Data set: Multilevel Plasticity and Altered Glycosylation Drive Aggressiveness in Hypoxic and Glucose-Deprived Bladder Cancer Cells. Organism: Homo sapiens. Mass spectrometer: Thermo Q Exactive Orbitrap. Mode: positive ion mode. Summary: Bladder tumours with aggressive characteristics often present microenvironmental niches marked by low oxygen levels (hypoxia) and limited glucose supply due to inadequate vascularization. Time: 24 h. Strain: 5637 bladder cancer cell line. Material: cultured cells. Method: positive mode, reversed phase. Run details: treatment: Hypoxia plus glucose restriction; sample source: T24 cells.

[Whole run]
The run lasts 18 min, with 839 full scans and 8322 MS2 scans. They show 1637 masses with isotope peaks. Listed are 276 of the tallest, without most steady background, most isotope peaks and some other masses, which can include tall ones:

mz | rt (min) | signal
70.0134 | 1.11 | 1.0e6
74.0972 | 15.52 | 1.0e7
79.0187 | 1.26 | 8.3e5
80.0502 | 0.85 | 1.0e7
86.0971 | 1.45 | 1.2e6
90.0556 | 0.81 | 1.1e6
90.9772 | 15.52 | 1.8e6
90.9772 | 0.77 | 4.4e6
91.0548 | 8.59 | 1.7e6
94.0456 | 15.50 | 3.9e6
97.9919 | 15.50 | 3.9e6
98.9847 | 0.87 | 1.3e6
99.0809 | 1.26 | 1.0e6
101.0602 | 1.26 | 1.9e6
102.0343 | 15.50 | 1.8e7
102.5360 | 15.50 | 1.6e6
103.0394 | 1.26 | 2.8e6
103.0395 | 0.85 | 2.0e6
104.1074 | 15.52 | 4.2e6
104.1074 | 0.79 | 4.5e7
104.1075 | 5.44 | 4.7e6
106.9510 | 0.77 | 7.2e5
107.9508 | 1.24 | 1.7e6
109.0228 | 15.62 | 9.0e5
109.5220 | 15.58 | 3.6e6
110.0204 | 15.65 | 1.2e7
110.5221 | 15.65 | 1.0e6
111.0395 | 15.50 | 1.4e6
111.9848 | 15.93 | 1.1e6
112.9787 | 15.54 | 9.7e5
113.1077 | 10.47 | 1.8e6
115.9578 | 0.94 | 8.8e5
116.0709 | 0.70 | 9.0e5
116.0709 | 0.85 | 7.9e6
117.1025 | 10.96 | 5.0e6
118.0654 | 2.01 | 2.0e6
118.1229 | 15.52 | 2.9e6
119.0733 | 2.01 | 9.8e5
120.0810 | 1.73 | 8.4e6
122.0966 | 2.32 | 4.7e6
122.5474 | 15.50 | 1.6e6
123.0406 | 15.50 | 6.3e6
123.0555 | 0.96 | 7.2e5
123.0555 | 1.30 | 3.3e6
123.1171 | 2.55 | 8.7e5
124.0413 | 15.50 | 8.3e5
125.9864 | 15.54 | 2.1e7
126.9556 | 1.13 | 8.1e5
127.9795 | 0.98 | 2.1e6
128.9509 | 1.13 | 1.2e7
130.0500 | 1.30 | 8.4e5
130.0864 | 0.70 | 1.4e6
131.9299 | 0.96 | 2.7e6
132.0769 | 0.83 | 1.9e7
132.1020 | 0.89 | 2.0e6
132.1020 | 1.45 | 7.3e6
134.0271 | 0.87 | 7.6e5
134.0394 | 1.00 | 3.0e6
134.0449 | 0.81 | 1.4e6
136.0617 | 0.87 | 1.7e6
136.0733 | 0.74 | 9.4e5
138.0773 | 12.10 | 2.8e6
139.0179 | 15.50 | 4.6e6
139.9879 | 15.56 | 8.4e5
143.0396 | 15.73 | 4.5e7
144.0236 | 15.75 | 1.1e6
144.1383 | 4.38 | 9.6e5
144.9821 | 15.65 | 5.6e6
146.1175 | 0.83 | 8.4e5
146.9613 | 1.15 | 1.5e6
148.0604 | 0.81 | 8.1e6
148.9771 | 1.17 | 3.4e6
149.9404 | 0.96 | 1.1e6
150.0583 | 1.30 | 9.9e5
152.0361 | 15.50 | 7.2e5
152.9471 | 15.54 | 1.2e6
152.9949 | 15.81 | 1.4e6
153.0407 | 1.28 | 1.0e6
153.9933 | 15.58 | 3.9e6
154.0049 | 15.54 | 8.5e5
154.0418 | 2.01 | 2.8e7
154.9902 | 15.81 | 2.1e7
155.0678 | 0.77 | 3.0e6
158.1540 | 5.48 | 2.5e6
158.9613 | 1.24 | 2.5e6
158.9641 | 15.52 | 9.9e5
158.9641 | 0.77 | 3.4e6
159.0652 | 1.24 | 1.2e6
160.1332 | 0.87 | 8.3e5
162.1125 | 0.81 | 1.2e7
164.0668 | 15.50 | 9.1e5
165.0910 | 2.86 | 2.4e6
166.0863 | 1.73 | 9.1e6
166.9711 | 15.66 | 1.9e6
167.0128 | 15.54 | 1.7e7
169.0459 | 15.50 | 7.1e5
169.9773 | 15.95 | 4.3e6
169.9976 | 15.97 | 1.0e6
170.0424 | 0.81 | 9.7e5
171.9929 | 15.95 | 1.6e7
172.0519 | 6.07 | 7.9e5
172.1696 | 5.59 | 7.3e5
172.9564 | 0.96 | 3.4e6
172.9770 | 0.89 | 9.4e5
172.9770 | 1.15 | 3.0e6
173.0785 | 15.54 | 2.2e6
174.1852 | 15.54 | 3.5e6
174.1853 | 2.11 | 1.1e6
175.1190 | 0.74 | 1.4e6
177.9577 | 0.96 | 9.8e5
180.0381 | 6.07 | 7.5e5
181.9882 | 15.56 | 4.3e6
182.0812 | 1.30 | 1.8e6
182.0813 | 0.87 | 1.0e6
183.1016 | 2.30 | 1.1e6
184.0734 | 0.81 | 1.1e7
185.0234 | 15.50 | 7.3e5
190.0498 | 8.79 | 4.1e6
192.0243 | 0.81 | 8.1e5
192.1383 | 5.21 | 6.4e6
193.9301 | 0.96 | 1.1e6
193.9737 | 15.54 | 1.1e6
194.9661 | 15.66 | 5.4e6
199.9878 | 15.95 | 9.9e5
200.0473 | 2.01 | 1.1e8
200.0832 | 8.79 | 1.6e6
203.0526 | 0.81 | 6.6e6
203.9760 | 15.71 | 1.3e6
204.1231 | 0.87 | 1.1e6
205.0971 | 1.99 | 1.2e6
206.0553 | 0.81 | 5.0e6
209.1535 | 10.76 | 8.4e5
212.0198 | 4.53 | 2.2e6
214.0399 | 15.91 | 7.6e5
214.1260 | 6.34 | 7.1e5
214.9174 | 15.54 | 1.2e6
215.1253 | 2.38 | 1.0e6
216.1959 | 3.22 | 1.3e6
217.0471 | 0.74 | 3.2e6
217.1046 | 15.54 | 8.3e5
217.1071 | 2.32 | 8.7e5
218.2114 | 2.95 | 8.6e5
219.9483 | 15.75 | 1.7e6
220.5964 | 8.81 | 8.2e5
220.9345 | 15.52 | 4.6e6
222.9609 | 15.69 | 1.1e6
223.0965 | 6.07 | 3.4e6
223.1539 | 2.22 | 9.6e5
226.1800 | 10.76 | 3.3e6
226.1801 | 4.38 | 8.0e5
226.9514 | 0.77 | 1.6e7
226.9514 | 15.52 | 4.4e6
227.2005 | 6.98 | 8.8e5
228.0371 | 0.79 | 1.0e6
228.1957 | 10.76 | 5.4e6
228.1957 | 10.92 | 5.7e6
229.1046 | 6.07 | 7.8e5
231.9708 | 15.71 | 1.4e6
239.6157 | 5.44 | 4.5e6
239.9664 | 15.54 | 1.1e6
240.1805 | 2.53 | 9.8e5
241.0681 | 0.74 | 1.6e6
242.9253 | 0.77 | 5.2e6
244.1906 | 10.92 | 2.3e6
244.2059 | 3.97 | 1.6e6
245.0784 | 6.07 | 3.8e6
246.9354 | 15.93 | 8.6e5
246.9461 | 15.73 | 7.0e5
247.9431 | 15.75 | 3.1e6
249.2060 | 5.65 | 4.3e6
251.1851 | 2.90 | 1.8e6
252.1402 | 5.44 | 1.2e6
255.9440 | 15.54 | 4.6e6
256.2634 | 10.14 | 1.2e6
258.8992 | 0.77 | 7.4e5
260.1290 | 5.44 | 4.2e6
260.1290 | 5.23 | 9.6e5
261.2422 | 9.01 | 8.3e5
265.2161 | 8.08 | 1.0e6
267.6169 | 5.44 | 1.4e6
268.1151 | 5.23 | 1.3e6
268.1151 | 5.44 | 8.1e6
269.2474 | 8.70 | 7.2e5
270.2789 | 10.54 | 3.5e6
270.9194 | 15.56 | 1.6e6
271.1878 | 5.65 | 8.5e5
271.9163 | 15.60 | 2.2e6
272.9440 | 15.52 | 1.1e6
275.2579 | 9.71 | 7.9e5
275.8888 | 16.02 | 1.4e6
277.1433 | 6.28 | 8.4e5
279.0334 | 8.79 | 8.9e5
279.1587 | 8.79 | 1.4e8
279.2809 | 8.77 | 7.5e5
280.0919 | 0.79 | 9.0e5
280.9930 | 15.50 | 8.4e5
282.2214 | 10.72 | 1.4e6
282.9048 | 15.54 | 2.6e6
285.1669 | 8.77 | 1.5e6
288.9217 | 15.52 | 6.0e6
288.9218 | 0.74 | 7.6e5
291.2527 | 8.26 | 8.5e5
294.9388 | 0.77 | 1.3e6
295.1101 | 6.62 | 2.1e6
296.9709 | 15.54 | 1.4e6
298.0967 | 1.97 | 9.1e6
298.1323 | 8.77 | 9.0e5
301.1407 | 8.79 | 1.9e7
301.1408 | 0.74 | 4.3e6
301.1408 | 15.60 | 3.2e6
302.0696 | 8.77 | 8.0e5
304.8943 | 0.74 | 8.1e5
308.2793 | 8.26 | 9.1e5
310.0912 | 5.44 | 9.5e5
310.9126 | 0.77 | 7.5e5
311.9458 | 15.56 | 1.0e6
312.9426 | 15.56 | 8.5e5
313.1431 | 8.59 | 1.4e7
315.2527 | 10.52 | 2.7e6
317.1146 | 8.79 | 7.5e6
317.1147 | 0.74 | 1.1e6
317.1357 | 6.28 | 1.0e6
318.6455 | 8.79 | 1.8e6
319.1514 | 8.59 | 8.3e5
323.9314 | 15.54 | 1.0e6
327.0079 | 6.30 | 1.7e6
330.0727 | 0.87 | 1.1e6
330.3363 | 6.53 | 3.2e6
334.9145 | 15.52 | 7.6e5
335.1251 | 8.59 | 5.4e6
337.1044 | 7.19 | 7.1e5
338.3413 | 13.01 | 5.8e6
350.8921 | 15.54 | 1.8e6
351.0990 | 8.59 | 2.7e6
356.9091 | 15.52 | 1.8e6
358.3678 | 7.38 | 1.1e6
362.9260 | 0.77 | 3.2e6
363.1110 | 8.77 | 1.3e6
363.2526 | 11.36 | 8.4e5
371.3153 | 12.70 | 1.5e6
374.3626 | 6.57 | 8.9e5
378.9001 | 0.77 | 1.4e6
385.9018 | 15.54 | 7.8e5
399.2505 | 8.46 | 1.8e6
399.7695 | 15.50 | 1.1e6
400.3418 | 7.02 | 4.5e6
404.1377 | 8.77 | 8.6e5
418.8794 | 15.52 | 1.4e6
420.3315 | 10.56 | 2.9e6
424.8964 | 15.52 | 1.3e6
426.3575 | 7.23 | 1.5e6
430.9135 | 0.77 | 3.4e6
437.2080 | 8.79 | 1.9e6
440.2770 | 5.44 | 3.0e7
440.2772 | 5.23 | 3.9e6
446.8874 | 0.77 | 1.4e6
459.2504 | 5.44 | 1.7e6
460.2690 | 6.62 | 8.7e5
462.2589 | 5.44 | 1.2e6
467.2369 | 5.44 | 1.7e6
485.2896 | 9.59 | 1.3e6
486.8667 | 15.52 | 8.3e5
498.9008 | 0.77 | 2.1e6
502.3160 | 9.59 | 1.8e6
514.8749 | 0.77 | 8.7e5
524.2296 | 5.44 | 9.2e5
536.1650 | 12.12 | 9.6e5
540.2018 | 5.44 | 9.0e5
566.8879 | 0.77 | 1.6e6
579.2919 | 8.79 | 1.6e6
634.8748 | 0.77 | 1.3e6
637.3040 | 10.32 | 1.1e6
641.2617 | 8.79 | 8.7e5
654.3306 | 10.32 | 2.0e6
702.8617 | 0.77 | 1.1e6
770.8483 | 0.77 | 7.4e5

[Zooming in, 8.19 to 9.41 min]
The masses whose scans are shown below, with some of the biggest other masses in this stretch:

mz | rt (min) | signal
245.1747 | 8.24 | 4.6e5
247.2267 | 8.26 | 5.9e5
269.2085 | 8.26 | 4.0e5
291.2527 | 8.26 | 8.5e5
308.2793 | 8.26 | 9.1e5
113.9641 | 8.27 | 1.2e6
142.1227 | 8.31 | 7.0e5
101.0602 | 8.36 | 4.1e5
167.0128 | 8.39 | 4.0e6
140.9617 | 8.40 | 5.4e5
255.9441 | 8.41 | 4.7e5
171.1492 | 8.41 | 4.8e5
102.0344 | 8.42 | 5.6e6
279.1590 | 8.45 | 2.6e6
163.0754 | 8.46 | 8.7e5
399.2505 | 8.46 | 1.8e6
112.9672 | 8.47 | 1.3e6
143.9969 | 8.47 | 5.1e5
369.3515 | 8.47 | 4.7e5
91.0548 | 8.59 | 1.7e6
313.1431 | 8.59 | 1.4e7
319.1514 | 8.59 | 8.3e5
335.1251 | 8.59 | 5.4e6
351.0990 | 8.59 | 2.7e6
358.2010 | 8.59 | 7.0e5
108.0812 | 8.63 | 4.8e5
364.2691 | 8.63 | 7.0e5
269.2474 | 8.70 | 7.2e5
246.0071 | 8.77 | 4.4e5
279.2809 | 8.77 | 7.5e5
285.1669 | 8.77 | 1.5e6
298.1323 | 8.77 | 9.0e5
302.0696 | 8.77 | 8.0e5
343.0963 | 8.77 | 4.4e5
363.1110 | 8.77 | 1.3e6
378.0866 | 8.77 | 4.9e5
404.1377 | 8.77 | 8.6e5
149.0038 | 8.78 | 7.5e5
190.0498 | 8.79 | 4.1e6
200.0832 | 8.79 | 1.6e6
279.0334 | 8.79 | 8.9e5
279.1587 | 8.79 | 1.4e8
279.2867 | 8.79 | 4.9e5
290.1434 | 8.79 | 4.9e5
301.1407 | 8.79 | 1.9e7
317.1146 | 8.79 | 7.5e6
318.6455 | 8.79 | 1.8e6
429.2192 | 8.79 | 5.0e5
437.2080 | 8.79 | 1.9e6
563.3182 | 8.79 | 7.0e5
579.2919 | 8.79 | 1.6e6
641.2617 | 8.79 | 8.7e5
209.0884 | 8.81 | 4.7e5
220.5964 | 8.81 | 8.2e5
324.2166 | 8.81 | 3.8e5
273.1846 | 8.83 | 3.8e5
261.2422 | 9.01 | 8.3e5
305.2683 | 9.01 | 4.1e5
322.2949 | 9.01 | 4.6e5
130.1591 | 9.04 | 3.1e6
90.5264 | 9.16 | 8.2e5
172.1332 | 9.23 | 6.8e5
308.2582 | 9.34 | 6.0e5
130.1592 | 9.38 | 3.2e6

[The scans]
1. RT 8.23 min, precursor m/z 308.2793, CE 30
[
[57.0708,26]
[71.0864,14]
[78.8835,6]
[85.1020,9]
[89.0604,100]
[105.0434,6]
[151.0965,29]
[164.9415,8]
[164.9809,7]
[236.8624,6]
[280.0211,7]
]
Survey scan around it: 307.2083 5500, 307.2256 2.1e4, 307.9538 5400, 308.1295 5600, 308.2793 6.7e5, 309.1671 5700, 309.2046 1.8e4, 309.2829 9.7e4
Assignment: Ion C16H38NO4+, likely [M+NH4]+ of C16H34O4; structure open. Confidence 0.94.
Possible structures for C16H34O4 [M+NH4]+ (probability): 2-[2-(2-decoxyethoxy)ethoxy]ethanol, CCCCCCCCCCOCCOCCOCCO: 48%; other: 52%
Peaks: 151.0965 = C6H15O4+ loss of C10H23N; 85.1020 = C6H13+; 71.0864 = C5H11+; 57.0708 = C4H9+

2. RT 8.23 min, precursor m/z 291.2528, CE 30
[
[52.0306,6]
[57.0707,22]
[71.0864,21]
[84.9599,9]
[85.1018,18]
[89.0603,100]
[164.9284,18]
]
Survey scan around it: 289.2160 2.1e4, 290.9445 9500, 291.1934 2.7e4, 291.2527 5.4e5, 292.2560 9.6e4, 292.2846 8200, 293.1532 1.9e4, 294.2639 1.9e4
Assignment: Elutes with scan 1, and the two masses fit one molecule, C16H34O4, as [M+NH4]+ there and [M+H]+ here. Tentatively 2-[2-(2-decoxyethoxy)ethoxy]ethanol, CCCCCCCCCCOCCOCCOCCO or a related isomer (C16H34O4, [M+H]+). Confidence 0.70.
Peaks: 85.1018 = C6H13+; 71.0864 = C5H11+; 57.0707 = C4H9+

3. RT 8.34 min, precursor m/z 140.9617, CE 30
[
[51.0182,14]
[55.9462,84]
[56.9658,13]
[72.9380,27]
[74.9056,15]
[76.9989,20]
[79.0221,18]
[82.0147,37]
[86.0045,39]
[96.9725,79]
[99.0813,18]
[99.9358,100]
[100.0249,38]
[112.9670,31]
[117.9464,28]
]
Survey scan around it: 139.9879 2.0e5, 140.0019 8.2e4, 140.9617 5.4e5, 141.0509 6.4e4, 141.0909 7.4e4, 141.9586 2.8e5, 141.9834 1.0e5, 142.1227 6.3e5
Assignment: Likely inorganic or metal-containing ion. Confidence 0.80.

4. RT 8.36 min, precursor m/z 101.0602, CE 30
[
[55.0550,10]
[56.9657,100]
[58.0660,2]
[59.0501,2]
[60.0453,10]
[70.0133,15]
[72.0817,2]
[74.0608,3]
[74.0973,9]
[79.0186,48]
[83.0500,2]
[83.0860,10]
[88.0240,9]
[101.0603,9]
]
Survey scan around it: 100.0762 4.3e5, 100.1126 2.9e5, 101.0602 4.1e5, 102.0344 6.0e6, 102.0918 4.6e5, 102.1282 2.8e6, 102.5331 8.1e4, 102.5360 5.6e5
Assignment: Ion C5H9O2+, likely [M+H]+ of C5H8O2; structure open. Much of the strong signal is not assigned to this ion.

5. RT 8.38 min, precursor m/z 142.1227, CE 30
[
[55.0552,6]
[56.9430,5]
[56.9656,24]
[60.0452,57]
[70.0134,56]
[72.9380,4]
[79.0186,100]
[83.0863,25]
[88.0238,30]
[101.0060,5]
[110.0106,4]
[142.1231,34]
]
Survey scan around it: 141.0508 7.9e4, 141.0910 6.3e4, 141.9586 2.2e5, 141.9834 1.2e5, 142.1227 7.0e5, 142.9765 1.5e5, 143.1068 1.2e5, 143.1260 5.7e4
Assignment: Ion formula C8H16NO+; adduct and structure open. Much of the strong signal is not assigned to this ion.

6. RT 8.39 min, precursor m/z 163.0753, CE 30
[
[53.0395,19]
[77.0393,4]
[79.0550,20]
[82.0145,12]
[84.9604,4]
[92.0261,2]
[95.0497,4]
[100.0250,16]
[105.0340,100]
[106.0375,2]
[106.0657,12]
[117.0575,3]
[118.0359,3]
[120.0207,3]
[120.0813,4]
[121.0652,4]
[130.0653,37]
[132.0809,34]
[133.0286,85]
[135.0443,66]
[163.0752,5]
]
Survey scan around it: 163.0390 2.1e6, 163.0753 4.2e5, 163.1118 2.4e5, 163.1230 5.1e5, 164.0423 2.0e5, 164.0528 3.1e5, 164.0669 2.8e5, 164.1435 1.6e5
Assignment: Ion formula C10H11O2+; adduct and structure open. Confidence 0.99.
Peaks: 163.0752 = precursor; 135.0443 = C8H7O2+ loss of C2H4; 133.0286 = C8H5O2+ loss of C2H6; 105.0340 = C7H5O+ loss of C3H6O; 95.0497 = C6H7O+ loss of C4H4O; 79.0550 = C6H7+ loss of C4H4O2; 77.0393 = C6H5+ loss of C4H6O2; 53.0395 = C4H5+ loss of C6H6O2

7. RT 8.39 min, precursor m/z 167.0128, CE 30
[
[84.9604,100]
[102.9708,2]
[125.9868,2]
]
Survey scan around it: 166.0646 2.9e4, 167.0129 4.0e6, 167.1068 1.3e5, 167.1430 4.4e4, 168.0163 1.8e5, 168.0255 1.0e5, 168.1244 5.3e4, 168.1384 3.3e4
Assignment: Likely inorganic or metal-containing ion. Confidence 0.80.

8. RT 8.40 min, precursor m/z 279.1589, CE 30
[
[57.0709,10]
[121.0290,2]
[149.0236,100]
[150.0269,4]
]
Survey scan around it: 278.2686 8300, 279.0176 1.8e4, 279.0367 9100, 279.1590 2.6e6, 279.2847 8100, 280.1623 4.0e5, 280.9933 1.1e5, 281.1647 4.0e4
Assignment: Tentatively Dibutyl phthalate, CCCCOC(=O)c1ccccc1C(=O)OCCCC or a related isomer (C16H22O4, [M+H]+). Confidence 0.68.
Peaks: 149.0236 = C8H5O3+ loss of C8H18O; 57.0709 = C4H9+

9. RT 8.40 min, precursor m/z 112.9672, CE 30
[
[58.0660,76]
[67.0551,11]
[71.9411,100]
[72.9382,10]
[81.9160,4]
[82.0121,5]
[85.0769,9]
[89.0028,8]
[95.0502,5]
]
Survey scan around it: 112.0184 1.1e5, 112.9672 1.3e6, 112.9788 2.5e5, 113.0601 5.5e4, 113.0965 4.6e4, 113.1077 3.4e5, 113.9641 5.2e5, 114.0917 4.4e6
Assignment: No annotation.

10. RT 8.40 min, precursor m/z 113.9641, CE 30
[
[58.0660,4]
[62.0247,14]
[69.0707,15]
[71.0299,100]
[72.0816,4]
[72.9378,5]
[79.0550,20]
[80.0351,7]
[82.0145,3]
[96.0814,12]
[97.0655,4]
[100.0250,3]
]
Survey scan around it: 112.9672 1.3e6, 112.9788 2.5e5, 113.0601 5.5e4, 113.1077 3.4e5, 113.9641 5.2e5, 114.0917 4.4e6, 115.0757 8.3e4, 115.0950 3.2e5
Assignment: No confident match or formula. The spectrum may be mixed.

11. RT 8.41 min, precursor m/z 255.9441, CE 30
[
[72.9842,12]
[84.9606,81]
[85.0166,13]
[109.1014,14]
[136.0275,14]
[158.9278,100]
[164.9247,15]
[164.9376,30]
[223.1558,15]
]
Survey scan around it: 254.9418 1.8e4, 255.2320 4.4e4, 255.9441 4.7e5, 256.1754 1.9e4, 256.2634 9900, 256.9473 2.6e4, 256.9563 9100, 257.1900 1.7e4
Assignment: Likely inorganic or metal-containing ion. Confidence 0.80.

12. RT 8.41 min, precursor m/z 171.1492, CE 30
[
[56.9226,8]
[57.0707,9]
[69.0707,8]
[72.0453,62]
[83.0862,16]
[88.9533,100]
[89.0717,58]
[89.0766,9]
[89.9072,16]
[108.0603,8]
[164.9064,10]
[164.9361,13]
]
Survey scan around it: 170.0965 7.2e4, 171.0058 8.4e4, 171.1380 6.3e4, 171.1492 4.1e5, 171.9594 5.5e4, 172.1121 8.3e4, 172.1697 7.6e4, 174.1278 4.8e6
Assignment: [M+H]+ of C9H18N2O; best candidate, uncertain: 3-Cyclohexyl-1,1-dimethylurea, CN(C)C(=O)NC1CCCCC1. Much of the strong signal is not assigned to this ion.

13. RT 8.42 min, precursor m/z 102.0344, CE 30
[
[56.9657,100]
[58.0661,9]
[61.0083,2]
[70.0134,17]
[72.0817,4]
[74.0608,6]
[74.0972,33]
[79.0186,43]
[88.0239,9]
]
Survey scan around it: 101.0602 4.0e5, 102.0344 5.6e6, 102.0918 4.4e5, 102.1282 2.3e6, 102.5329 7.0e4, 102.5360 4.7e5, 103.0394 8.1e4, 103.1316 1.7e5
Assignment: Unknown.

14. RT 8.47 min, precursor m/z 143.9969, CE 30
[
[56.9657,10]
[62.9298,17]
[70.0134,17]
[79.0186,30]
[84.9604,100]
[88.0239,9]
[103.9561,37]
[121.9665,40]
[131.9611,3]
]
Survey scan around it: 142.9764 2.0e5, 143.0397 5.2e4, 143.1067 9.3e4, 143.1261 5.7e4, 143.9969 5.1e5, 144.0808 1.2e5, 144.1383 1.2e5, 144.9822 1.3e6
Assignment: Likely inorganic or metal-containing ion. Confidence 0.80.

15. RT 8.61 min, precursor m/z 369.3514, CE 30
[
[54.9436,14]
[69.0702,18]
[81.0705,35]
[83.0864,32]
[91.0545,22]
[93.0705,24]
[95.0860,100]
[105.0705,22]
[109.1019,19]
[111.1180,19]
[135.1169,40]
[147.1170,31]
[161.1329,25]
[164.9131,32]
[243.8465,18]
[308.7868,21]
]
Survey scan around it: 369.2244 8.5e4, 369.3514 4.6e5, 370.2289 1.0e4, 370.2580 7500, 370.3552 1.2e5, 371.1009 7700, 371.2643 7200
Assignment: Ion formula C27H45+; adduct and structure open. Confidence 0.96.
Peaks: 161.1329 = C12H17+; 147.1170 = C11H15+; 135.1169 = C10H15+; 111.1180 = C8H15+; 109.1019 = C8H13+; 105.0705 = C8H9+; 95.0860 = C7H11+; 93.0705 = C7H9+; 91.0545 = C7H7+; 83.0864 = C6H11+; 81.0705 = C6H9+; 69.0702 = C5H9+

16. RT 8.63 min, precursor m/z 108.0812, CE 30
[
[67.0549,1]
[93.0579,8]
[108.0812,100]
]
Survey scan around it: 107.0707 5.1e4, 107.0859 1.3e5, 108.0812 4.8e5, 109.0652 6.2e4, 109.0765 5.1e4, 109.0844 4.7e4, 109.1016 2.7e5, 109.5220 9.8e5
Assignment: Ion C7H10N+, likely [M+H]+ of C7H9N; structure open. Confidence 0.87.
Possible structures for C7H9N [M+H]+ (probability): 3-ethylpyridine, CCc1cccnc1: 37%; N-Methylaniline, CNc1ccccc1: 6%; 4-Methylaniline, Cc1ccc(N)cc1: 5%; other: 52%
Peaks: 108.0812 = precursor; 93.0579 = C6H7N+•; 67.0549 = C5H7+ loss of C2H3N

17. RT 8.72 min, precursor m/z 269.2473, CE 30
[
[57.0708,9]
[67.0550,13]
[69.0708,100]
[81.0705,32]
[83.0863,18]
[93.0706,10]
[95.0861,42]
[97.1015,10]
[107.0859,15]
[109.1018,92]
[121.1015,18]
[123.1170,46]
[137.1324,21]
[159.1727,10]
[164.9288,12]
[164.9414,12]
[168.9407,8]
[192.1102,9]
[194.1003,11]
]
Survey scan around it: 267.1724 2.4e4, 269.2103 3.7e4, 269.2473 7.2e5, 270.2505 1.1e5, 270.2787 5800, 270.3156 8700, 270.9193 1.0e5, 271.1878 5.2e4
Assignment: Ion formula C17H33O2+; adduct and structure open. Confidence 1.00.
Peaks: 137.1324 = C10H17+ loss of C7H16O2; 123.1170 = C9H15+ loss of C8H18O2; 121.1015 = C9H13+; 109.1018 = C8H13+ loss of C9H20O2; 107.0859 = C8H11+; 97.1015 = C7H13+ loss of C10H20O2; 95.0861 = C7H11+ loss of C10H22O2; 93.0706 = C7H9+; 83.0863 = C6H11+ loss of C11H22O2; 81.0705 = C6H9+ loss of C11H24O2; 69.0708 = C5H9+; 67.0550 = C5H7+; 57.0708 = C4H9+

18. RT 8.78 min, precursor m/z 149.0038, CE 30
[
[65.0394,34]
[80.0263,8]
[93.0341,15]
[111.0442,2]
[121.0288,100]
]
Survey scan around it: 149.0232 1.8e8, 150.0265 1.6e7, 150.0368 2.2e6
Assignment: No annotation. The spectrum may be mixed.

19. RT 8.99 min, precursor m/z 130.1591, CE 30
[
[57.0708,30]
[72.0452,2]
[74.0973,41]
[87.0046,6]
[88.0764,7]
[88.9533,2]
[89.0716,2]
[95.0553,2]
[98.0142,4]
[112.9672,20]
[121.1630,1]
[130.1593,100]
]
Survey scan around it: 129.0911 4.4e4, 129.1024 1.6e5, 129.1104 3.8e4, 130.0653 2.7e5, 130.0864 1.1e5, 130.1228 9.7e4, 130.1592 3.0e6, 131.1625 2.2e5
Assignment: Ion formula C8H20N+; adduct and structure open. Confidence 0.99. Likely class: Organonitrogen compounds.
Peaks: 130.1593 = precursor; 74.0973 = C4H12N+ loss of C4H8; 57.0708 = C4H9+ loss of C4H11N

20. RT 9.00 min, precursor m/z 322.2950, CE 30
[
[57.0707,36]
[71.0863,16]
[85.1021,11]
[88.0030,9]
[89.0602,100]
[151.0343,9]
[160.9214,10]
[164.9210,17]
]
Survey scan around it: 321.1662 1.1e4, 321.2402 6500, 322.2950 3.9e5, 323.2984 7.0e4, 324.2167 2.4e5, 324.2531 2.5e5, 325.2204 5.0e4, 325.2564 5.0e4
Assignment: Ion C17H40NO4+, likely [M+NH4]+ of C17H36O4; structure open. Confidence 0.92.
Possible structures for C17H36O4 [M+NH4]+ (probability): 2-[2-(2-undecoxyethoxy)ethoxy]ethanol, CCCCCCCCCCCOCCOCCOCCO: 46%; other: 54%
Peaks: 85.1021 = C6H13+; 71.0863 = C5H11+; 57.0707 = C4H9+

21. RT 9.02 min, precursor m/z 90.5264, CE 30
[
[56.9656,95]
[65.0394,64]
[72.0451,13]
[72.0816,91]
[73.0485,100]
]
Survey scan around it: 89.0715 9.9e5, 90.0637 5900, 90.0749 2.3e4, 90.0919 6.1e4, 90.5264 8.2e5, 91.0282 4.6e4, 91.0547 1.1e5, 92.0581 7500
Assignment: Unassigned.

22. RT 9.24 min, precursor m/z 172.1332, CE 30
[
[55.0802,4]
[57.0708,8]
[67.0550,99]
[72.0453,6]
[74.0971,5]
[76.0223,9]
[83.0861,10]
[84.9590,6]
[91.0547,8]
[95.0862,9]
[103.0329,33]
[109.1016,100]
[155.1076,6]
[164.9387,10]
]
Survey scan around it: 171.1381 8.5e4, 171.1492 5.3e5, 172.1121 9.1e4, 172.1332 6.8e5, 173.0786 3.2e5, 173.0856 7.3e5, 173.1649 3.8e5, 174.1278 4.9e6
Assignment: Ion formula C9H18NO2+; adduct and structure open. Confidence 1.00.
Peaks: 155.1076 = C9H15O2+ loss of NH3; 109.1016 = C8H13+ loss of CH5NO2; 95.0862 = C7H11+ loss of C2H7NO2; 91.0547 = C7H7+; 83.0861 = C6H11+ loss of C3H7NO2; 74.0971 = C4H12N+ loss of C5H6O2; 72.0453 = C3H6NO+ loss of C6H12O; 67.0550 = C5H7+ loss of C4H11NO2; 57.0708 = C4H9+ loss of C5H9NO2

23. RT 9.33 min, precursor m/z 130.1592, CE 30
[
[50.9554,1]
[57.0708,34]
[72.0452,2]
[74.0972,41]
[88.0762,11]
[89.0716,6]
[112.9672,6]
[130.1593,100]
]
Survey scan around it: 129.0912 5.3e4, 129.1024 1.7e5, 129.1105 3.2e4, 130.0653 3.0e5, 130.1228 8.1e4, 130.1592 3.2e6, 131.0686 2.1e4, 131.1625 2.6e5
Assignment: Ion formula C8H20N+; adduct and structure open. Confidence 0.99.
Peaks: 130.1593 = precursor; 74.0972 = C4H12N+ loss of C4H8; 57.0708 = C4H9+ loss of C4H11N

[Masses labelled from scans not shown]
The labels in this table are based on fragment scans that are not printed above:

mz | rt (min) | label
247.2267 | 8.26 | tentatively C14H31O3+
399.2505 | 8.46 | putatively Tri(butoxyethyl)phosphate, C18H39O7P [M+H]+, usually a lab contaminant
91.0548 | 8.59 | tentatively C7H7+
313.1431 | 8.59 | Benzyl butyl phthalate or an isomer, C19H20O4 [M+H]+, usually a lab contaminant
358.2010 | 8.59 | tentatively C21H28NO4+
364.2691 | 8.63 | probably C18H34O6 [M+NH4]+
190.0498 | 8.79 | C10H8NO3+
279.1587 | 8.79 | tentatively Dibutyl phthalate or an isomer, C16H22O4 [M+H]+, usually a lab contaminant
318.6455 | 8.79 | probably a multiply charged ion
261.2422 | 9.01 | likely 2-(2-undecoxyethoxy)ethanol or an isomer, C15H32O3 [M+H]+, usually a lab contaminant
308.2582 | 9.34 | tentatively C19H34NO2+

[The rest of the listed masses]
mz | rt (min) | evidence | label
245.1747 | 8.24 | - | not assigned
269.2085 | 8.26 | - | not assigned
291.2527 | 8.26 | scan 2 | tentatively 2-[2-(2-decoxyethoxy)ethoxy]ethanol or an isomer, C16H34O4 [M+H]+, usually a lab contaminant
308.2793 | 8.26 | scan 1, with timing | probably [M+NH4]+ of the molecule that gives 291.2527 (tentatively 2-[2-(2-decoxyethoxy)ethoxy]ethanol or an isomer), usually a lab contaminant
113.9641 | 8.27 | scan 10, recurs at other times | not assigned (perhaps background, or a peak's tail)
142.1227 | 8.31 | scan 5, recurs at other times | probably C8H16NO+ (the spectrum may be mixed) (perhaps background, or a peak's tail)
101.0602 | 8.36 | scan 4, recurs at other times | probably C5H8O2 [M+H]+ (the spectrum may be mixed) (perhaps background, or a peak's tail)
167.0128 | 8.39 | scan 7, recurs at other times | probably an inorganic or metal-containing ion (perhaps background, or a peak's tail)
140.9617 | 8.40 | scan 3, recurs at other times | probably an inorganic or metal-containing ion (perhaps background, or a peak's tail)
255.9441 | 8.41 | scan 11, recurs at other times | probably an inorganic or metal-containing ion (perhaps background, or a peak's tail)
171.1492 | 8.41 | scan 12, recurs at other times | tentatively 3-Cyclohexyl-1,1-dimethylurea, C9H18N2O [M+H]+ (the spectrum may be mixed) (perhaps background, or a peak's tail)
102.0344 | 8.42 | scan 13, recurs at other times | not assigned (perhaps background, or a peak's tail)
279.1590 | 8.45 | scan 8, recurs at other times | tentatively Dibutyl phthalate or an isomer, C16H22O4 [M+H]+, usually a lab contaminant (perhaps background, or a peak's tail)
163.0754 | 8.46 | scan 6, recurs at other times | C10H11O2+ (perhaps background, or a peak's tail)
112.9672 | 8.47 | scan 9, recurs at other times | not assigned (perhaps background, or a peak's tail)
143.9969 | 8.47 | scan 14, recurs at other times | probably an inorganic or metal-containing ion (perhaps background, or a peak's tail)
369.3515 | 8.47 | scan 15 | C27H45+
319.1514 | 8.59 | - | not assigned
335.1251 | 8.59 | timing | probably [M+Na]+ of the molecule that gives 313.1431 (Benzyl butyl phthalate or an isomer), usually a lab contaminant
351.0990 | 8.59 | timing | probably [M+K]+ of the molecule that gives 313.1431 (Benzyl butyl phthalate or an isomer), usually a lab contaminant
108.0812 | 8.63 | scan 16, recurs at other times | probably C7H9N [M+H]+ (perhaps background, or a peak's tail)
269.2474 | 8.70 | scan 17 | C17H33O2+
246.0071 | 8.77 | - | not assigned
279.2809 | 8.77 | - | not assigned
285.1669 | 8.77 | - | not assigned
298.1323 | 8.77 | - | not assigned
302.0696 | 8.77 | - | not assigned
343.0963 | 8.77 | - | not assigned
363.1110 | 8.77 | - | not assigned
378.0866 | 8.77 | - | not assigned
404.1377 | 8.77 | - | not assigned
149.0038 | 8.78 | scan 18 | not assigned
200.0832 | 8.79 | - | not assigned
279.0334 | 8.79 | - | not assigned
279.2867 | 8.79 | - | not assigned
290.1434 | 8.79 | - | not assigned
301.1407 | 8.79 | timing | probably [M+Na]+ of the molecule that gives 279.1587 (tentatively Dibutyl phthalate or an isomer), usually a lab contaminant
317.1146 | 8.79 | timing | probably [M+K]+ of the molecule that gives 279.1587 (tentatively Dibutyl phthalate or an isomer), usually a lab contaminant
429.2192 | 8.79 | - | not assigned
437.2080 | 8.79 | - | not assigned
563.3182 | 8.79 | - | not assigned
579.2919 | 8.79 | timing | probably [2M+Na]+ of the molecule that gives 279.1587 (tentatively Dibutyl phthalate or an isomer), usually a lab contaminant
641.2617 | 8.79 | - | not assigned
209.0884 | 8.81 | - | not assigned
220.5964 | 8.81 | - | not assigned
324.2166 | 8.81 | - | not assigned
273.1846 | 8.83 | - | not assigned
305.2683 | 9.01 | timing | probably [M+H]+ of the molecule that gives 322.2949 (C17H36O4)
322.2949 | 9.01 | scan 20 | probably C17H36O4 [M+NH4]+
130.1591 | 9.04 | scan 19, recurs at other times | C8H20N+ (perhaps background, or a peak's tail)
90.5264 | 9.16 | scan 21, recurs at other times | not assigned (perhaps background, or a peak's tail)
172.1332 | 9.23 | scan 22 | C9H18NO2+
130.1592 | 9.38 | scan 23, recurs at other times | C8H20N+ (perhaps background, or a peak's tail)

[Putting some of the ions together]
- At 8.26 min, 2 masses probably come from one molecule, tentatively 2-[2-(2-decoxyethoxy)ethoxy]ethanol or an isomer (C16H34O4), usually a lab contaminant: 291.2527 [M+H]+ and 308.2793 [M+NH4]+.
- At 8.59 min, 3 masses probably come from one molecule, Benzyl butyl phthalate or an isomer (C19H20O4), usually a lab contaminant: 313.1431 [M+H]+, 335.1251 [M+Na]+ and 351.0990 [M+K]+.
- At 8.79 min, 4 masses probably come from one molecule, tentatively Dibutyl phthalate or an isomer (C16H22O4), usually a lab contaminant: 279.1587 [M+H]+, 301.1407 [M+Na]+, 317.1146 [M+K]+ and 579.2919 [2M+Na]+.
- At 9.01 min, 2 masses probably come from one molecule, C17H36O4: 322.2949 [M+NH4]+ and 305.2683 [M+H]+.